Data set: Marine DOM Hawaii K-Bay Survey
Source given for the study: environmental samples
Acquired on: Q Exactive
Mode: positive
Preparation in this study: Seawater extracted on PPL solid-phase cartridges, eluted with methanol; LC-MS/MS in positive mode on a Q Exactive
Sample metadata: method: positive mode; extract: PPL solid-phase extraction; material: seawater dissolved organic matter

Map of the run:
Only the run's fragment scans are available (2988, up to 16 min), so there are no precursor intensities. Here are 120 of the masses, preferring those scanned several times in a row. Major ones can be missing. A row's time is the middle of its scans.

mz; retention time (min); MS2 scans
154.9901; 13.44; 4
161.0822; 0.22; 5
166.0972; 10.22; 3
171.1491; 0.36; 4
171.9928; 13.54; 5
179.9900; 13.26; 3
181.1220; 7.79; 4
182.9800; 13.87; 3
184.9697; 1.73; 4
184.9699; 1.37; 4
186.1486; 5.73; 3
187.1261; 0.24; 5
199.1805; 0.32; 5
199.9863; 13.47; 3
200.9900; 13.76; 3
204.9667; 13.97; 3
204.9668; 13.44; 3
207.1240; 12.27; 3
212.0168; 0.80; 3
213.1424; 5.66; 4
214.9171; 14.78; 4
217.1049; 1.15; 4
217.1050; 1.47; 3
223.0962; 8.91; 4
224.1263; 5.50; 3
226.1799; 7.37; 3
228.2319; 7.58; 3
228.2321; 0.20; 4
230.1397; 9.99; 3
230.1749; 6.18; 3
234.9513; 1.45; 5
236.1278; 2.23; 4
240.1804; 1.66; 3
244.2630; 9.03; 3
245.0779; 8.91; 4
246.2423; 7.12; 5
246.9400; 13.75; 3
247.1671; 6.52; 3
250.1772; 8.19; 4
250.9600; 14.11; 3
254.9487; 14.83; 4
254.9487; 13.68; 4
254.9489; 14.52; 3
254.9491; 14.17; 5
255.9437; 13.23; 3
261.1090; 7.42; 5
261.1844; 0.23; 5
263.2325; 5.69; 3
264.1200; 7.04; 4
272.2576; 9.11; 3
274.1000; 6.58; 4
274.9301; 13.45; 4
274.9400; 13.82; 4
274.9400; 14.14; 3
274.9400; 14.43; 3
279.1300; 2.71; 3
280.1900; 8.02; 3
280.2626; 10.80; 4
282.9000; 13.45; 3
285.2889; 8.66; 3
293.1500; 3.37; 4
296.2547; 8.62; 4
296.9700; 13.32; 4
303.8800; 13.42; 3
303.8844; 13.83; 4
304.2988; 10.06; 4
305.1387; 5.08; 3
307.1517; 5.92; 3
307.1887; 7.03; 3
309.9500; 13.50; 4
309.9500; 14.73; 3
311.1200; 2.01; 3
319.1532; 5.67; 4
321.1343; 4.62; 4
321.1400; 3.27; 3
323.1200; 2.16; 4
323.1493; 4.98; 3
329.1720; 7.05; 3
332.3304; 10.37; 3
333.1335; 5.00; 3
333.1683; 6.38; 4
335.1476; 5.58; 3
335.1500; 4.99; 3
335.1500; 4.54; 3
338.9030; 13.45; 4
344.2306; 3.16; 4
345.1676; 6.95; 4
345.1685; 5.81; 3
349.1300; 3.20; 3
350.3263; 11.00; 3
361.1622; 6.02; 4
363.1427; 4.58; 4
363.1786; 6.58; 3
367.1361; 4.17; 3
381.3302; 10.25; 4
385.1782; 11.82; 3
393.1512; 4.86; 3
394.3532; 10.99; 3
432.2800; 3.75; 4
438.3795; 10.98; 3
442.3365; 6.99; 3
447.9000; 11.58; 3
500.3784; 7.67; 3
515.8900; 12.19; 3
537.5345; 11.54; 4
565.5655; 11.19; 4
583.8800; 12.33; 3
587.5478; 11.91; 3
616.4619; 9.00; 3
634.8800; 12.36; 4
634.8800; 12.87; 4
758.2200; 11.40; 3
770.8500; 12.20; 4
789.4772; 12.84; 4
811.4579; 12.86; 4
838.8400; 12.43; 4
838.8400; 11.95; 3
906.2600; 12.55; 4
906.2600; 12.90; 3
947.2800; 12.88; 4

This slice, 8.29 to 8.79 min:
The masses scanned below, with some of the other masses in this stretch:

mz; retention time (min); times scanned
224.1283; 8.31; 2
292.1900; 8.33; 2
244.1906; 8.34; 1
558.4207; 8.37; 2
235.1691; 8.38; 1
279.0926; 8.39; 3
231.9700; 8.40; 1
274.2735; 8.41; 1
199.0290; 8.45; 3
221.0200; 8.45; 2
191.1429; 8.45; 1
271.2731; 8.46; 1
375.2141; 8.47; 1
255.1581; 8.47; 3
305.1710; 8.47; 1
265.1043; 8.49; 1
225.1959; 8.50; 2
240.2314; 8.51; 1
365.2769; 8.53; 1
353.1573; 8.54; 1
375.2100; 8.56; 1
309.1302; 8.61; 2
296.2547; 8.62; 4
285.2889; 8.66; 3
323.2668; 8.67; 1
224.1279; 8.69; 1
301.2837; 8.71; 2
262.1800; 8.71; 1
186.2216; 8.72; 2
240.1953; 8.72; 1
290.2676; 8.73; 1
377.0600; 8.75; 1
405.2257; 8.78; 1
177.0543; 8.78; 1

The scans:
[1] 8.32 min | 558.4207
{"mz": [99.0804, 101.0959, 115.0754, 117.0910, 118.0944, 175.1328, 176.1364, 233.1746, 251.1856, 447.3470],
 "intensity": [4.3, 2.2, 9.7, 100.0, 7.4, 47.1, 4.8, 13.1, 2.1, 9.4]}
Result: Tentatively PPG (9), CC(O)COC(C)COC(C)COC(C)COC(C)COC(C)COC(C)COC(C)COC(C)CO (C27H56O10, [M+NH4]+). Likely class: Organooxygen compounds.
Chance of each structure for C27H56O10 [M+NH4]+:
  0.67 PPG (9), CC(O)COC(C)COC(C)COC(C)COC(C)COC(C)COC(C)COC(C)COC(C)CO
  0.33 other

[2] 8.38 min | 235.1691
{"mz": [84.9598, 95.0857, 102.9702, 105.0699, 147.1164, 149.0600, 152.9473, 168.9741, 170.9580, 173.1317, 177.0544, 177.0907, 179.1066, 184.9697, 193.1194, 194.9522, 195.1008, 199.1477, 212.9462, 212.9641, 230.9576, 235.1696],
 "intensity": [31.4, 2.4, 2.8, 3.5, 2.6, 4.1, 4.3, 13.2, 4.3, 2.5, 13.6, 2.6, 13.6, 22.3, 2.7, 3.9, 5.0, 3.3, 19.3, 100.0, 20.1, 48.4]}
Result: The ion is C15H23O2+. A better scan would help confirm this. Much of the strong signal is not assigned to this ion.

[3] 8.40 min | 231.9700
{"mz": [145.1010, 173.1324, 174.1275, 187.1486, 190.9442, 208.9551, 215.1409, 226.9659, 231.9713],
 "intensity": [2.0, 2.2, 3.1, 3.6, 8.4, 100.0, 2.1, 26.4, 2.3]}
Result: Reads as inorganic or metal-containing ion.

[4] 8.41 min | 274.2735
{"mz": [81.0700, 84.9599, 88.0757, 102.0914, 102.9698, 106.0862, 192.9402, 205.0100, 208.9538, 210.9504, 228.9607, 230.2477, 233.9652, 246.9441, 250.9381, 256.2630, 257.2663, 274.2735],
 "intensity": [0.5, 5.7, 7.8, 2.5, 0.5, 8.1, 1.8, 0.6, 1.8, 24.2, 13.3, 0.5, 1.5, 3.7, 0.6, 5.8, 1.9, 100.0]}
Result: The ion is C16H36NO2+.

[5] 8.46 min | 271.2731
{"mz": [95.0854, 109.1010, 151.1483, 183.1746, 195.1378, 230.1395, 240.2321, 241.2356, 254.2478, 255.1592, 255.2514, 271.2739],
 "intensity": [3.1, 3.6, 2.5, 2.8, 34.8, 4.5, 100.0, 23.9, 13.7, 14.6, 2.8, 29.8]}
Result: C16H35N2O+; most likely C16H34N2O as [M+H]+. No structure assigned.
Chance of each structure for C16H34N2O [M+H]+:
  0.16 N-[3-(methylamino)propyl]dodecanamide, CCCCCCCCCCCC(=O)NCCCNC
  0.08 N-(3-aminopropyl)-N-methyldodecanamide, CCCCCCCCCCCC(=O)N(C)CCCN
  0.76 other

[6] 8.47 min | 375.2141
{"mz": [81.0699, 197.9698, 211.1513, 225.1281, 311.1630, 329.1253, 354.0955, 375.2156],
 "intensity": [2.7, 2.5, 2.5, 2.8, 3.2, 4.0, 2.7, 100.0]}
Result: Tentative composition C22H31O5+. A better scan would help confirm this.

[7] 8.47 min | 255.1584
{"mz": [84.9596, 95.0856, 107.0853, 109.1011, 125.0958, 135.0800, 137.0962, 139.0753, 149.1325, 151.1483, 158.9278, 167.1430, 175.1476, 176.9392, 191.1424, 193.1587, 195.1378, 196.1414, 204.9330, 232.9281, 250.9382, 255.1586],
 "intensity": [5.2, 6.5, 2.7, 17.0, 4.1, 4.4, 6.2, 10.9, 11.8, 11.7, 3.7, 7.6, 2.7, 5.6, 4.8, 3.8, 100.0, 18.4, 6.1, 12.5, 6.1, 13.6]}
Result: C14H23O4+; most likely C14H22O4 as [M+H]+. No structure assigned.

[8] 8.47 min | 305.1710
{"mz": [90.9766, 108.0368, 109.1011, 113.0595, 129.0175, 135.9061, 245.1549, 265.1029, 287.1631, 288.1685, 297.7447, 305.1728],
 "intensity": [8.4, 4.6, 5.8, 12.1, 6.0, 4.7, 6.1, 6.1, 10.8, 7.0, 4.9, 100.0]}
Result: Tentative composition C16H26NaO4+. A better scan would help confirm this.

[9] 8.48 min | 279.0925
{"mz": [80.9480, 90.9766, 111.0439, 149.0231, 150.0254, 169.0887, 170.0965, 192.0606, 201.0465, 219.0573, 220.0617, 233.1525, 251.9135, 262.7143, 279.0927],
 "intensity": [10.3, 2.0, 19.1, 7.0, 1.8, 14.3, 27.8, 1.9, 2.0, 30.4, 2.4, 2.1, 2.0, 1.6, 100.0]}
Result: Tentative composition C18H16OP+. A better scan would help confirm this.

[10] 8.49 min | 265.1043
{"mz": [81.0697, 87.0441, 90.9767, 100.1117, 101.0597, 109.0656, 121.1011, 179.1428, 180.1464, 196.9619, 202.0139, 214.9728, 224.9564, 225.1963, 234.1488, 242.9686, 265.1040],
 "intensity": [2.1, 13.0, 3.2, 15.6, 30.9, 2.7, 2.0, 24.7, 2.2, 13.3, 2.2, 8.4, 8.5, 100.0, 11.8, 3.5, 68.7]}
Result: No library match. No confident formula. Fragments with one fitting formula: 101.0597 C5H9O2+, 100.1117 C6H14N+, 87.0441 C4H7O2+.

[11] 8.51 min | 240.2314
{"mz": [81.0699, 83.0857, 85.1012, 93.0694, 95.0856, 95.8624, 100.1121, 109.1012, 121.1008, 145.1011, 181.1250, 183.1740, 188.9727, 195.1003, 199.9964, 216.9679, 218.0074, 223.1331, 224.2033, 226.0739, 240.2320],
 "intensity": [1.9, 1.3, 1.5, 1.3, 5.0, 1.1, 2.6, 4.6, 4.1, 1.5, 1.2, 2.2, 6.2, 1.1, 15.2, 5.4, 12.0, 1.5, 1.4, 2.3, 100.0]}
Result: The ion is C15H30NO+. A better scan would help confirm this.

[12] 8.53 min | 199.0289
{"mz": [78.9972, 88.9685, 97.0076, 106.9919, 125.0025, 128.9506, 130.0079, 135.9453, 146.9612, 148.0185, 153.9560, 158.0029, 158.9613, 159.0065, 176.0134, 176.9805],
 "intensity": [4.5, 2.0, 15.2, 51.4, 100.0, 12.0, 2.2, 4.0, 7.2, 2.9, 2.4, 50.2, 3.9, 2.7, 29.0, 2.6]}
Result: Reads as inorganic or metal-containing ion. A better scan would help confirm this.

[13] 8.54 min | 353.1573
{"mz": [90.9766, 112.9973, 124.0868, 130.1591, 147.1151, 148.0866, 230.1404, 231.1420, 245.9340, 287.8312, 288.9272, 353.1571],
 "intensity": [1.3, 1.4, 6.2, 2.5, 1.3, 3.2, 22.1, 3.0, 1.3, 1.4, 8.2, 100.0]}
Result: Tentative composition C16H26NaO7+. This ion alone may not settle the call.

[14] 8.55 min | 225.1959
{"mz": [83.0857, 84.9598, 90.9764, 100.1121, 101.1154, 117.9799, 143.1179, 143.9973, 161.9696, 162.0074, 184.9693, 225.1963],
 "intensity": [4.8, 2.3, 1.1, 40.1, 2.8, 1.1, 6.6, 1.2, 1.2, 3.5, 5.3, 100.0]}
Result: Likely Dicyclohexylurea, O=C(NC1CCCCC1)NC1CCCCC1 (C13H24N2O, [M+H]+). Likely class: Organic carbonic acids and derivatives. A better scan would help confirm this.
Chance of each structure for C13H24N2O [M+H]+:
  0.83 Dicyclohexylurea, O=C(NC1CCCCC1)NC1CCCCC1
  0.17 other

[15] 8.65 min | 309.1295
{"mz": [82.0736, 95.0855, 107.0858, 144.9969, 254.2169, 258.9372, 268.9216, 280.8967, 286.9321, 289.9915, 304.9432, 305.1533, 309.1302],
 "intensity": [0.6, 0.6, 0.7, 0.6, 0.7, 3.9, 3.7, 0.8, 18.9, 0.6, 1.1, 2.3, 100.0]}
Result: Tentative composition C14H22NaO6+. A better scan would help confirm this.

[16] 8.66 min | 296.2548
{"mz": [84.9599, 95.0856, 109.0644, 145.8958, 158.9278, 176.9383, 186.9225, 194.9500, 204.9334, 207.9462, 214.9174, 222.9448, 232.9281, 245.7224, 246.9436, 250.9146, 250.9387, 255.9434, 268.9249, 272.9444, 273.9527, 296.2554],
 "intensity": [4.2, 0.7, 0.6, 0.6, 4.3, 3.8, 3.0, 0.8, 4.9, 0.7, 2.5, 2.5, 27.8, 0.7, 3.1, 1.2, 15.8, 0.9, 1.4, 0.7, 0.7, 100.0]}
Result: Reads as inorganic or metal-containing ion.

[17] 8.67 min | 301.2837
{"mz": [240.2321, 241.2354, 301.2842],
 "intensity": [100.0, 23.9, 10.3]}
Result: [M+H]+ of C17H36N2O2; probably lauramidopropyl dimethylamine oxide, CCCCCCCCCCCC(=O)NCCC[N+](C)(C)[O-] or a near isomer. Likely class: Fatty Acyls.

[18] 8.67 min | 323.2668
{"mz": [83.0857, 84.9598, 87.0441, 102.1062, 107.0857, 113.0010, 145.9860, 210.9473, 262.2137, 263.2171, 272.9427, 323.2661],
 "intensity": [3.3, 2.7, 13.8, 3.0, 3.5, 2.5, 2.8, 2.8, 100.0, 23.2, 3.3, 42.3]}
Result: Appears at about the same time as scan 17, and together they fit one molecule, C17H36N2O2, as [M+H]+ there and [M+Na]+ here. [M+Na]+ of C17H36N2O2; probably lauramidopropyl dimethylamine oxide, CCCCCCCCCCCC(=O)NCCC[N+](C)(C)[O-] or a near isomer. Likely class: Fatty Acyls. This ion alone may not settle the call.

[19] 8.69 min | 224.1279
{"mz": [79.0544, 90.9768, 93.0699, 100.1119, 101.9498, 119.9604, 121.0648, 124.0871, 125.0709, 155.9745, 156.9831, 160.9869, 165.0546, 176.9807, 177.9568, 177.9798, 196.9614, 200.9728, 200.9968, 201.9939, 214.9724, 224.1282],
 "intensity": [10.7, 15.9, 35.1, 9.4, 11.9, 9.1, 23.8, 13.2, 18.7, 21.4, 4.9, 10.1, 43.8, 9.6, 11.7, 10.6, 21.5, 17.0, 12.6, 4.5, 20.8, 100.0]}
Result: The ion is C12H18NO3+.

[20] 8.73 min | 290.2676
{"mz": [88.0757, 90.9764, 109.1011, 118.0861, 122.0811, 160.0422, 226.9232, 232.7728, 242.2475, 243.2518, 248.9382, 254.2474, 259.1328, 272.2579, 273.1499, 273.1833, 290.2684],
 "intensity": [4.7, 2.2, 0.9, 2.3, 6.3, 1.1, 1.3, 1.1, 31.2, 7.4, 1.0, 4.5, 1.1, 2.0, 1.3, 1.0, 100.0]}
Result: C16H36NO3+; most likely C16H35NO3 as [M+H]+. No structure assigned. Likely class: Organonitrogen compounds.
Chance of each structure for C16H35NO3 [M+H]+:
  0.46 N,N-bis(2-hydroxyethyl)dodecan-1-amine oxide, CCCCCCCCCCCC[N+]([O-])(CCO)CCO
  0.54 other

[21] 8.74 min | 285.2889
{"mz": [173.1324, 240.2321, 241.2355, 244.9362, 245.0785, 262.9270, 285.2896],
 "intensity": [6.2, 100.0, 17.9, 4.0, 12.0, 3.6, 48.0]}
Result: Tentatively N-[3-(Dimethylamino)propyl]dodecanamide, CCCCCCCCCCCC(=O)NCCCN(C)C or a related isomer (C17H36N2O, [M+H]+).

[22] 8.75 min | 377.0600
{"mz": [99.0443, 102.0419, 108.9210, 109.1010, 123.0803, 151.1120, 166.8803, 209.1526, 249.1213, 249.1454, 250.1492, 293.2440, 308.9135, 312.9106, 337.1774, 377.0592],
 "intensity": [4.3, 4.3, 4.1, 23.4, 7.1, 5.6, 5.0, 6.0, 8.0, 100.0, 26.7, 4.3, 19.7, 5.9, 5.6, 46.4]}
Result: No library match. No confident formula. Fragments with one fitting formula: 151.1120 C10H15O+, 109.1010 C8H13+.

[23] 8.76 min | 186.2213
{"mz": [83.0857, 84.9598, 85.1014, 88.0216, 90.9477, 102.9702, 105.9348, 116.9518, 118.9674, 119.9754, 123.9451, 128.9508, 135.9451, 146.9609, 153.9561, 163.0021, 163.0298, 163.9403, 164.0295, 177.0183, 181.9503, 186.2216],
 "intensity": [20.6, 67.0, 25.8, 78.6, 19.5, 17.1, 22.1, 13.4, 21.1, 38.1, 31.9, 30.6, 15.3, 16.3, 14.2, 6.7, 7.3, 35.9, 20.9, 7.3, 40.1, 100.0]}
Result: The ion is C12H28N+. A better scan would help confirm this. Much of the strong signal is not assigned to this ion.

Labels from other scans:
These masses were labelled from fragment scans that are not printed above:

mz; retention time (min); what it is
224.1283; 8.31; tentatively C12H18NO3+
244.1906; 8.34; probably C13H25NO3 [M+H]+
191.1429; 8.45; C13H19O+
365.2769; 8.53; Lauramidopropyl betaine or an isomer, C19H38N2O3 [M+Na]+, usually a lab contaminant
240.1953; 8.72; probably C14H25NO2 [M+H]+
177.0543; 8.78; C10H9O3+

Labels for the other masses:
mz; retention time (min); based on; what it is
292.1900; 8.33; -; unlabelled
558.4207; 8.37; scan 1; tentatively PPG (9), C27H56O10 [M+NH4]+, usually a lab contaminant
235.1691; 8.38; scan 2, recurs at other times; probably C15H23O2+ (the spectrum may be mixed) (perhaps background, or a peak's tail)
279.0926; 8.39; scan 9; tentatively C18H16OP+
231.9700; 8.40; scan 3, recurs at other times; probably an inorganic or metal-containing ion (perhaps background, or a peak's tail)
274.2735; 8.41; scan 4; probably C16H36NO2+
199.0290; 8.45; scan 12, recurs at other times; probably an inorganic or metal-containing ion (perhaps background, or a peak's tail)
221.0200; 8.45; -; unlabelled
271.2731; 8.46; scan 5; probably C16H34N2O [M+H]+
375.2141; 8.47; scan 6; tentatively C22H31O5+
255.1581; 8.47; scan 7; probably C14H22O4 [M+H]+
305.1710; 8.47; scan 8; tentatively C16H26NaO4+
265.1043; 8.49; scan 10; unlabelled
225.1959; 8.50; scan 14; likely Dicyclohexylurea, C13H24N2O [M+H]+, usually a lab contaminant
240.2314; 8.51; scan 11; probably C15H30NO+
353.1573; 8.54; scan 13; tentatively C16H26NaO7+
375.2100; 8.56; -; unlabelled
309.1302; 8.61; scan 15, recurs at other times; tentatively C14H22NaO6+ (perhaps background, or a peak's tail)
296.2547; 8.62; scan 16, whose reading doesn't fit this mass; unlabelled
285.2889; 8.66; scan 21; tentatively N-[3-(Dimethylamino)propyl]dodecanamide or an isomer, C17H36N2O [M+H]+, usually a lab contaminant
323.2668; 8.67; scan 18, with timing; probably [M+Na]+ of the molecule that gives 301.2837 (likely lauramidopropyl dimethylamine oxide or an isomer), usually a lab contaminant
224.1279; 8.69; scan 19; probably C12H18NO3+
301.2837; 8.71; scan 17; likely lauramidopropyl dimethylamine oxide or an isomer, C17H36N2O2 [M+H]+, usually a lab contaminant
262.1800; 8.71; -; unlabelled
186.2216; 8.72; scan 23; probably C12H28N+ (the spectrum may be mixed)
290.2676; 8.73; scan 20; probably C16H35NO3 [M+H]+
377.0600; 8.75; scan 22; unlabelled
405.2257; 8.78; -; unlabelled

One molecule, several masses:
- At 8.71 min, 2 masses probably come from one molecule, likely lauramidopropyl dimethylamine oxide or an isomer (C17H36N2O2), usually a lab contaminant: 301.2837 [M+H]+ and 323.2668 [M+Na]+.